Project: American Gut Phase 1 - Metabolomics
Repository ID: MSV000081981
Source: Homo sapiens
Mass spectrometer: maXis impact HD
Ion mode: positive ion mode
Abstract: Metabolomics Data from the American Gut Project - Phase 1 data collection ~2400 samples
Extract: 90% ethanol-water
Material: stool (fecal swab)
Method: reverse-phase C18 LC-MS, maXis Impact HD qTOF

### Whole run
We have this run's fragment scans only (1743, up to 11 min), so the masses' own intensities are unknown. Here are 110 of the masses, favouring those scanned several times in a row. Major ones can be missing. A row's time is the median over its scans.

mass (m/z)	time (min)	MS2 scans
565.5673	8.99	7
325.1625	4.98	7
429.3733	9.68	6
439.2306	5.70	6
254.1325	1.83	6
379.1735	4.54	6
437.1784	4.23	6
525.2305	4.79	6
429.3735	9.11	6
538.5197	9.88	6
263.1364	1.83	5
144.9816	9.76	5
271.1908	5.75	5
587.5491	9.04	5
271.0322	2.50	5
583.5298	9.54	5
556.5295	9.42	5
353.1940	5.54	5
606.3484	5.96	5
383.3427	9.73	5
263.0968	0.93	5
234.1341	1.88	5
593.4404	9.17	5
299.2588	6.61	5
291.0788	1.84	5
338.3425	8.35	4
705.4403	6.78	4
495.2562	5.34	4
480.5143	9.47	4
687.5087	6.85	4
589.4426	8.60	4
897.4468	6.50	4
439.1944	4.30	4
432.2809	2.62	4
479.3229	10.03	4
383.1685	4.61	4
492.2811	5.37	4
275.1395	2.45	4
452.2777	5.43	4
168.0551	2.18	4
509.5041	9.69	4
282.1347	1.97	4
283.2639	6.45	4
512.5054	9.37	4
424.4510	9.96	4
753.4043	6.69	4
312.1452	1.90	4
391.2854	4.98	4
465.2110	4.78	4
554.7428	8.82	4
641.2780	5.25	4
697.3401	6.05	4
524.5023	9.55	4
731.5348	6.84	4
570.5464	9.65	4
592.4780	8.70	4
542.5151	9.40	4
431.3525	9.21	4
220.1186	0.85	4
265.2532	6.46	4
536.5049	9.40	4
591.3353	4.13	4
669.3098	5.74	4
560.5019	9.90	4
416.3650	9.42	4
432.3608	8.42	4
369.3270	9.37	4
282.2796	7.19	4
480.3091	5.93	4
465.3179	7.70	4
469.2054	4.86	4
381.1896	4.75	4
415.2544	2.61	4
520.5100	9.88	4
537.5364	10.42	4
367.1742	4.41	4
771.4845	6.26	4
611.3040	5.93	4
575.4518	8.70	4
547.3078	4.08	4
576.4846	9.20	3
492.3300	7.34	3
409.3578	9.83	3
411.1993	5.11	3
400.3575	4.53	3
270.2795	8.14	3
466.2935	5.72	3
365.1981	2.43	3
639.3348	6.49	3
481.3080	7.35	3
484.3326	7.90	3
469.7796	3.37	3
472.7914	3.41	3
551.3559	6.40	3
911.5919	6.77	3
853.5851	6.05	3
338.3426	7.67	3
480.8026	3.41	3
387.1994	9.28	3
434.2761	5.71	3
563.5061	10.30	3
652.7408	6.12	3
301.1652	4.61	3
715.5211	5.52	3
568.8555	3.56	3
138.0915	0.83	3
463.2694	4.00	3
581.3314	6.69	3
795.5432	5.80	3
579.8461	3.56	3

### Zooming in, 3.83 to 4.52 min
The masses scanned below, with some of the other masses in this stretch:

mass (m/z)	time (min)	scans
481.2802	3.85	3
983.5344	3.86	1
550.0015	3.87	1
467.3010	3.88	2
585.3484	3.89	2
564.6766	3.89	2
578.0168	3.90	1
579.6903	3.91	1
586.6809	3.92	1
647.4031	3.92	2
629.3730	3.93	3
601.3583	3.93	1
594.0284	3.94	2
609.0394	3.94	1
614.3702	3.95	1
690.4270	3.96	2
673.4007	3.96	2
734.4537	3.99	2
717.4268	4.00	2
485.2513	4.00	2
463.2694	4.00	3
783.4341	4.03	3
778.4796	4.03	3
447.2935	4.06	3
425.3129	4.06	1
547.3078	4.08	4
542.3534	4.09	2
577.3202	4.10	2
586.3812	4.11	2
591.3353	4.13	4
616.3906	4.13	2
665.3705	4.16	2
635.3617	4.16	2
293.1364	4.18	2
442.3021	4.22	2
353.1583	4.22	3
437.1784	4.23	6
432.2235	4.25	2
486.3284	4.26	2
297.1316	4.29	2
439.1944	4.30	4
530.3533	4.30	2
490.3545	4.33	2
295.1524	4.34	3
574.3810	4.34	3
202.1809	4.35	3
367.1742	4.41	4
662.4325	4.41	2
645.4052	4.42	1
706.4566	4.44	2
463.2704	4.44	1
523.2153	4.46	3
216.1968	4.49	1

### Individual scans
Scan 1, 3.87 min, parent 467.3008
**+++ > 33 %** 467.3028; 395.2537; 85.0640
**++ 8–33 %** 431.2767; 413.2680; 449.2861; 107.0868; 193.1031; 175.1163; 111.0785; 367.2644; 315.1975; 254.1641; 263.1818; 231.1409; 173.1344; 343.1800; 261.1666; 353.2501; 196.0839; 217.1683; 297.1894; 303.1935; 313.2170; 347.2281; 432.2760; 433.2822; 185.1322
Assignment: Best ion formula, uncertain: C26H43O7+. This scan alone may not settle the call.

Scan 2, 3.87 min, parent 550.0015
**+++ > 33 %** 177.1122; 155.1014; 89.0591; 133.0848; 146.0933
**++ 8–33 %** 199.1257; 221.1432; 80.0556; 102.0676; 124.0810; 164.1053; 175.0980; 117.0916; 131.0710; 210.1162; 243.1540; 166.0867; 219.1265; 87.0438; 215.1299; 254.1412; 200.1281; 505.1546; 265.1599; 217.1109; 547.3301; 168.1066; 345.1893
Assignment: Small ions: 166.0867 C9H12NO2+, 117.0916 C6H13O2+, 89.0591 C4H9O2+, 87.0438 C4H7O2+. Possible markers: 89.0591 (polyethylene glycol unit).

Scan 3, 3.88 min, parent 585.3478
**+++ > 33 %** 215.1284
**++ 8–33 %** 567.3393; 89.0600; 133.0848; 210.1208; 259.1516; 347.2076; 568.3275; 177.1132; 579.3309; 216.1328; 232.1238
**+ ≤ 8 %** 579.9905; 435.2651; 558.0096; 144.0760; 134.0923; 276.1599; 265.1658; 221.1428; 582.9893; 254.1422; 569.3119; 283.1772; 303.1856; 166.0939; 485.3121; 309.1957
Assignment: Best ion formula, uncertain: C27H53O13+. This scan alone may not settle the call. (p = 0.73).
Structure candidates for C27H52O13 [M+H]+, most likely first:
- C#CCOCCOCCOCCOCCOCCOCCOCCOCCOCCOCCOCCOCCO: 0.24
- not listed: 0.76
Peaks:
- 89.0600 C4H9O2+
- 215.1284 C11H19O4+
- 347.2076 C17H31O7+
- 485.3121 C26H45O8+
- 567.3393 C27H51O12+ (H2O lost)

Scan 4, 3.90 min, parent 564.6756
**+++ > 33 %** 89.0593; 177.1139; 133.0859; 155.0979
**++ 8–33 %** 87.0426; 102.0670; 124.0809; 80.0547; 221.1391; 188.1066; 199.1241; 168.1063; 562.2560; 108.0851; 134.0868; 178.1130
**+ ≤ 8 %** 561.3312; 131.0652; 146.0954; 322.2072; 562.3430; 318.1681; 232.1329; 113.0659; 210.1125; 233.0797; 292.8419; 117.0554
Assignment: Small ions: 89.0593 C4H9O2+. Possible markers: 89.0593 (polyethylene glycol unit).

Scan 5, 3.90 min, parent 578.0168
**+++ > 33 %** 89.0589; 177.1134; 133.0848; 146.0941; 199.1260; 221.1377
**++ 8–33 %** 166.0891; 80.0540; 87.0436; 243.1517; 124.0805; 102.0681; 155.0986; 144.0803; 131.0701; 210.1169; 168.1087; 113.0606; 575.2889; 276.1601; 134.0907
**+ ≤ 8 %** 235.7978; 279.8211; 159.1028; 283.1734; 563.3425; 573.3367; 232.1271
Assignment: Small ions: 144.0803 C10H10N+, 131.0701 C6H11O3+, 87.0436 C4H7O2+.

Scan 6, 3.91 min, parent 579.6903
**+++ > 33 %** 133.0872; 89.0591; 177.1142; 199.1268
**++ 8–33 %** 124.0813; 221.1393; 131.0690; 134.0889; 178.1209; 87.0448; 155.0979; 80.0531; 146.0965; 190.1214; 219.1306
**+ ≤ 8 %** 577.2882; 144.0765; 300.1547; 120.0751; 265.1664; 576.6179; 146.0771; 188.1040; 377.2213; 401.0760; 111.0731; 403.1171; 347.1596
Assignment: Small ions: 146.0965 C10H12N+, 144.0765 C5H10N3O2+, 89.0591 C4H9O2+. Possible markers: 89.0591 (polyethylene glycol unit).

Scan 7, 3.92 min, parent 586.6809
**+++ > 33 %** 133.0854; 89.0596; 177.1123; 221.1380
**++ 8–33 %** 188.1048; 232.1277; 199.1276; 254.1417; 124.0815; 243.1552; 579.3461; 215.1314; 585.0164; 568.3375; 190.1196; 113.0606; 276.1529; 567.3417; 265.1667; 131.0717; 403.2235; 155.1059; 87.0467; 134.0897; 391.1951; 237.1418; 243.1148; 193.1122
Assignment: Small ions: 89.0596 C4H9O2+. Possible markers: 89.0596 (polyethylene glycol unit).

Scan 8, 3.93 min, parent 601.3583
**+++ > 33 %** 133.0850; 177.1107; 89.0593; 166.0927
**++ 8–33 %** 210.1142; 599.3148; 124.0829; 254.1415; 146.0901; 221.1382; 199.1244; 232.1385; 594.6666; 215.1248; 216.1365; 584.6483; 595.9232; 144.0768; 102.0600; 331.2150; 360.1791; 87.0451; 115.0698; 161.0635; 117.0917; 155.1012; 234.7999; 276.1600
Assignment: Small ions: 144.0768 C5H10N3O2+, 89.0593 C4H9O2+. Possible markers: 89.0593 (polyethylene glycol unit).

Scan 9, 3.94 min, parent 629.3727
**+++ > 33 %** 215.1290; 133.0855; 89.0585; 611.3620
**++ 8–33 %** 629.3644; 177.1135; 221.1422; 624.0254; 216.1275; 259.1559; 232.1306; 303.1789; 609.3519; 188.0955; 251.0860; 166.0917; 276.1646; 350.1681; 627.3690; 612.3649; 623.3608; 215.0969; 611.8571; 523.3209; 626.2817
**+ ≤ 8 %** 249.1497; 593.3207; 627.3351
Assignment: Best ion formula, uncertain: C29H57O14+. This scan alone may not settle the call.

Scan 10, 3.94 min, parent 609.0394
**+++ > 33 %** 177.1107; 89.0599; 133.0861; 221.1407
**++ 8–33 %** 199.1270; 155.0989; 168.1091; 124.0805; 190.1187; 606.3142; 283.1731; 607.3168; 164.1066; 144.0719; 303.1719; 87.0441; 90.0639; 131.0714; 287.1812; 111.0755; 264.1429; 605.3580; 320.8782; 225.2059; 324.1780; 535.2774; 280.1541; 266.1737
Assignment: Small ions: 89.0599 C4H9O2+, 87.0441 C4H7O2+. Possible markers: 89.0599 (polyethylene glycol unit).

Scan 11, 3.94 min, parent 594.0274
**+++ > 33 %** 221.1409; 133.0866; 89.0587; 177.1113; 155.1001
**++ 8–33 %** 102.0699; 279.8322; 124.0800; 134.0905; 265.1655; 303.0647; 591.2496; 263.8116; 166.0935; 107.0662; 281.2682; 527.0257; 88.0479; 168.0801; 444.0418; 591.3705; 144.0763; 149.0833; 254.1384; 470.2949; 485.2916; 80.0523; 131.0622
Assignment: Small ions: 144.0763 C5H10N3O2+.

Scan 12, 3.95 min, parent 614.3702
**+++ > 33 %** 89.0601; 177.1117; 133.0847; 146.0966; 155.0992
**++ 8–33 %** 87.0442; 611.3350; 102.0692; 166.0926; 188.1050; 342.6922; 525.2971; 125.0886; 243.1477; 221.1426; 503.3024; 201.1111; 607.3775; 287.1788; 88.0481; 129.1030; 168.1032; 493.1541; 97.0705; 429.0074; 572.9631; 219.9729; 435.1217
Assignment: Best ion formula, uncertain: C36H48N5O4+. (p = 0.68).
Structure candidates for C36H47N5O4 [M+H]+, most likely first:
- Indinavir, CC(C)(C)NC(=O)C1CN(Cc2cccnc2)CCN1CC(O)CC(Cc1ccccc1)C(=O)NC1c2ccccc2CC1O: 0.26
- not listed: 0.74
Peaks:
- 87.0442 C4H7O2+
- 129.1030 C6H13N2O+
- 146.0966 C10H12N+
- 243.1477 C13H17N5+•
- 287.1788 C22H23+
- 503.3024 C30H39N4O3+ (C6H9NO lost)
- 525.2971 C33H39N3O3+•

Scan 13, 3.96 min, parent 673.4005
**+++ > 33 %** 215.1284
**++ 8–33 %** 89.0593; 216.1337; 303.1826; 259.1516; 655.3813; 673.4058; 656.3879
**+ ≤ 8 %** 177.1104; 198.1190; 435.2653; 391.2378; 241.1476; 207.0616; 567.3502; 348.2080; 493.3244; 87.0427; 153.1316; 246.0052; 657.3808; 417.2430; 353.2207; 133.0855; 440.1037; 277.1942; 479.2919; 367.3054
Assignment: Best ion formula, uncertain: C31H61O15+. This scan alone may not settle the call. (p = 0.75).
Peaks:
- 89.0593 C4H9O2+
- 215.1284 C11H19O4+
- 277.1942 C21H25+
- 673.4058 precursor

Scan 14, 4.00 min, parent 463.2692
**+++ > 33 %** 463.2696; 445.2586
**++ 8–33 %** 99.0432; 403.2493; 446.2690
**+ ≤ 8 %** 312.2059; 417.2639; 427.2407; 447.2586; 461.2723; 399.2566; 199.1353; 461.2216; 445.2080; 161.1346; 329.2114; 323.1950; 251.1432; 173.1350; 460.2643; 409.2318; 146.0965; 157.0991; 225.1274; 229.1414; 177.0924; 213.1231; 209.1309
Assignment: Composition C26H39O7+; not identified further. (p = 0.90).
Peaks:
- 99.0432 C5H7O2+
- 225.1274 C16H17O+
- 251.1432 C18H19O+
- 329.2114 C21H29O3+ (C5H10O4 lost)
- 403.2493 C24H35O5+ (C2H4O2 lost)
- 417.2639 C25H37O5+ (CH2O2 lost)
- 445.2586 C26H37O6+ (H2O lost)
- 463.2696 precursor

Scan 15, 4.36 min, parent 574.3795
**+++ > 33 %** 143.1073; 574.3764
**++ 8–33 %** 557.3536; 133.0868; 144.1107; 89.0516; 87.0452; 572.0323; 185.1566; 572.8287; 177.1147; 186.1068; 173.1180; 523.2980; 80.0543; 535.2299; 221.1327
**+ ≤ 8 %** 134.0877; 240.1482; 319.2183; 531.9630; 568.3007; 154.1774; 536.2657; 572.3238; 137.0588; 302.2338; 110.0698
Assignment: Best ion formula, uncertain: C26H56NO12+. (p = 0.82).
Peaks:
- 137.0588 C8H9O2+
- 143.1073 C8H15O2+
- 173.1180 C9H17O3+
- 221.1327 C17H17+
- 302.2338 C16H32NO4+
- 557.3536 C26H53O12+ (NH3 lost)
- 574.3764 precursor

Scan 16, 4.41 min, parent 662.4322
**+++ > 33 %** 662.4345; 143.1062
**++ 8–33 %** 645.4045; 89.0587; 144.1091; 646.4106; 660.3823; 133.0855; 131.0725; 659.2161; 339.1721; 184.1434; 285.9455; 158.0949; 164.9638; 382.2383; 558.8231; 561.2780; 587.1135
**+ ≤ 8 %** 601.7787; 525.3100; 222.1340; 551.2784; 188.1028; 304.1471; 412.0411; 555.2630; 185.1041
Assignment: Composition C30H64NO14+; not identified further. This scan alone may not settle the call. (p = 0.93).
Peaks:
- 89.0587 C4H9O2+
- 131.0725 C9H9N+•
- 143.1062 C8H15O2+
- 222.1340 C9H20NO5+
- 645.4045 C30H61O14+ (NH3 lost)
- 662.4345 precursor

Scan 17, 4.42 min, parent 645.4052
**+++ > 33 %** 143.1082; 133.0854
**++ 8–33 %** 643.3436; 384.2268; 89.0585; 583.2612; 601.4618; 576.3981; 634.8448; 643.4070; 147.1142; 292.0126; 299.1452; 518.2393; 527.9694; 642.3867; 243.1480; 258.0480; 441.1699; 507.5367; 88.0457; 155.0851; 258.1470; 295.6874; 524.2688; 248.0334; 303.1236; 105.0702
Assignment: Composition C30H61O14+; not identified further. This scan alone may not settle the call.

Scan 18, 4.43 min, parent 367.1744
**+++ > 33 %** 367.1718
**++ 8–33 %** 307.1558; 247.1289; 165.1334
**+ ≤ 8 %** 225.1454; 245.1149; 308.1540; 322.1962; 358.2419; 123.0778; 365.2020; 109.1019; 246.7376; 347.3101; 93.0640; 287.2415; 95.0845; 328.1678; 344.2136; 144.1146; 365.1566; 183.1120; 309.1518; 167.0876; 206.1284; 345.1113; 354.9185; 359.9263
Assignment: Best ion formula, uncertain: C17H28NaO7+. This scan alone may not settle the call.

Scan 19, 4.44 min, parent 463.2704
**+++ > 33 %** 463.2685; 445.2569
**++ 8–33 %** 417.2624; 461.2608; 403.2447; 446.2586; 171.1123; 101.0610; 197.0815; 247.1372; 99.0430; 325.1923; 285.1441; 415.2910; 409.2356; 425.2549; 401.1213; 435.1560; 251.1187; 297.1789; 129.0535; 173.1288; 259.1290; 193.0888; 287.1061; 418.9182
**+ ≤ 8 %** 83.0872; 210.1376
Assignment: Best ion formula, uncertain: C26H39O7+.

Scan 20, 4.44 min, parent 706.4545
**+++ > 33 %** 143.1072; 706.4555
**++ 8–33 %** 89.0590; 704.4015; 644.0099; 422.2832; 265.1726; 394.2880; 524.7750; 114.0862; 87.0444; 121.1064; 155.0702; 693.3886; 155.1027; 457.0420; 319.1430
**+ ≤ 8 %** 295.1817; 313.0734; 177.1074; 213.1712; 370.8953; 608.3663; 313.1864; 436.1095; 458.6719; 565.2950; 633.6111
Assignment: Small ions: 155.0702 C8H11O3+, 143.1072 C8H15O2+, 89.0590 C4H9O2+, 87.0444 C4H7O2+. Possible markers: 89.0590 (polyethylene glycol unit).

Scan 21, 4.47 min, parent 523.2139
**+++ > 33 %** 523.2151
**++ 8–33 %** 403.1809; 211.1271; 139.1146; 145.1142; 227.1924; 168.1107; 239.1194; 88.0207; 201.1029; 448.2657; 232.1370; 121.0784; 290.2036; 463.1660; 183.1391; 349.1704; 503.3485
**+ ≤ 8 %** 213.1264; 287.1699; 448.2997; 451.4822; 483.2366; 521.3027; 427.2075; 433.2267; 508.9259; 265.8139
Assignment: Best ion formula, uncertain: C24H36NaO11+. This scan alone may not settle the call.

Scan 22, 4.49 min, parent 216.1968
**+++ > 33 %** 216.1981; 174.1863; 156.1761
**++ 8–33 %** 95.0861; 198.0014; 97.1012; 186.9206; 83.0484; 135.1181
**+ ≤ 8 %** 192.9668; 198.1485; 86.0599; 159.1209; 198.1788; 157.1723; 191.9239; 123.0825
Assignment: Precursor loses C2H2O to 174.1863, C2H4O2 to 156.1761. Small ions: 97.1012 C7H13+, 86.0599 C4H8NO+.

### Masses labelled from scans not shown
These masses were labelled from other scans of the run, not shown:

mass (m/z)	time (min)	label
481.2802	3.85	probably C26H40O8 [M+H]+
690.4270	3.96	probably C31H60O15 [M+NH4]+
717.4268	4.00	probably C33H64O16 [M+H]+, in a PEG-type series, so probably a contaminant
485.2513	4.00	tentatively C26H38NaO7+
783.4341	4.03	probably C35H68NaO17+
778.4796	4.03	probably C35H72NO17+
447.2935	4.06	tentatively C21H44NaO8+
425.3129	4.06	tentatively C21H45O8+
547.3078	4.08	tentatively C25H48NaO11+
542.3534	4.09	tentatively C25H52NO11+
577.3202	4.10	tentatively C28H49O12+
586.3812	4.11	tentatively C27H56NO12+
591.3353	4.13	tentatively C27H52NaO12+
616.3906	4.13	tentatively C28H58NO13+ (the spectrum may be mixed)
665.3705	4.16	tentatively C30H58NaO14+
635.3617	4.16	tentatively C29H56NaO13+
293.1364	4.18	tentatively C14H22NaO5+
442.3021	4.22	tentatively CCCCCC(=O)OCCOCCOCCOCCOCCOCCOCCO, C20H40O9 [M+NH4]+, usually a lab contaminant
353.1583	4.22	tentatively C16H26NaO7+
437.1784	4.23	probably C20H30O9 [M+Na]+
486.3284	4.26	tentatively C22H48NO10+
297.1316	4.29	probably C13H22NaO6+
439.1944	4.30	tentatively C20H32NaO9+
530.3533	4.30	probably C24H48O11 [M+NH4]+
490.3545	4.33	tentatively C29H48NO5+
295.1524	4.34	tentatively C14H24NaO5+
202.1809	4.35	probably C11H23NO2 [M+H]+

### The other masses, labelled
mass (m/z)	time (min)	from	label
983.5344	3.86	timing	probably [2M+Na]+ of the molecule that gives 481.2802 (C26H40O8)
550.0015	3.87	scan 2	not assigned
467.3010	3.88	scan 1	tentatively C26H43O7+
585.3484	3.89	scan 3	tentatively C27H53O13+, in a PEG-type series, so probably a contaminant
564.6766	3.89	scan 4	not assigned
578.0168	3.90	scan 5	not assigned
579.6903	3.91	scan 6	not assigned
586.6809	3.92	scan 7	not assigned
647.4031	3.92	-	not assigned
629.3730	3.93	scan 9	tentatively C29H57O14+, in a PEG-type series, so probably a contaminant
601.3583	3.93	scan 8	not assigned
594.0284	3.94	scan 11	not assigned
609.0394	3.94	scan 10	not assigned
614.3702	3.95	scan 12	tentatively C36H48N5O4+
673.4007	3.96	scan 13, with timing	probably [M+H]+ of the molecule that gives 690.4270 (C31H60O15)
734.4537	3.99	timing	probably [M+NH4]+ of the molecule that gives 717.4268 (C33H64O16), in a PEG-type series, so probably a contaminant
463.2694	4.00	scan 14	C26H39O7+
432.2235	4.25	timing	probably [M+NH4]+ of the molecule that gives 437.1784 (C20H30O9)
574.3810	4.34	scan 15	tentatively C26H56NO12+
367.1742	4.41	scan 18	tentatively C17H28NaO7+
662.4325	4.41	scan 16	probably C30H64NO14+
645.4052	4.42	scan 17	probably C30H61O14+
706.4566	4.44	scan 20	not assigned
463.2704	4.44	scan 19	tentatively C26H39O7+
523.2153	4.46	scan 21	tentatively C24H36NaO11+
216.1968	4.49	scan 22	not assigned

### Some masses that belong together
- At 3.85 min, 2 masses probably come from one molecule, C26H40O8: 481.2802 [M+H]+ and 983.5344 [2M+Na]+.
- At 3.96 min, 2 masses probably come from one molecule, C31H60O15: 690.4270 [M+NH4]+ and 673.4007 [M+H]+.
- At 4.00 min, 2 masses probably come from one molecule, C33H64O16, in a PEG-type series, so probably a contaminant: 717.4268 [M+H]+ and 734.4537 [M+NH4]+.
- At 4.23 min, 2 masses probably come from one molecule, C20H30O9: 437.1784 [M+Na]+ and 432.2235 [M+NH4]+.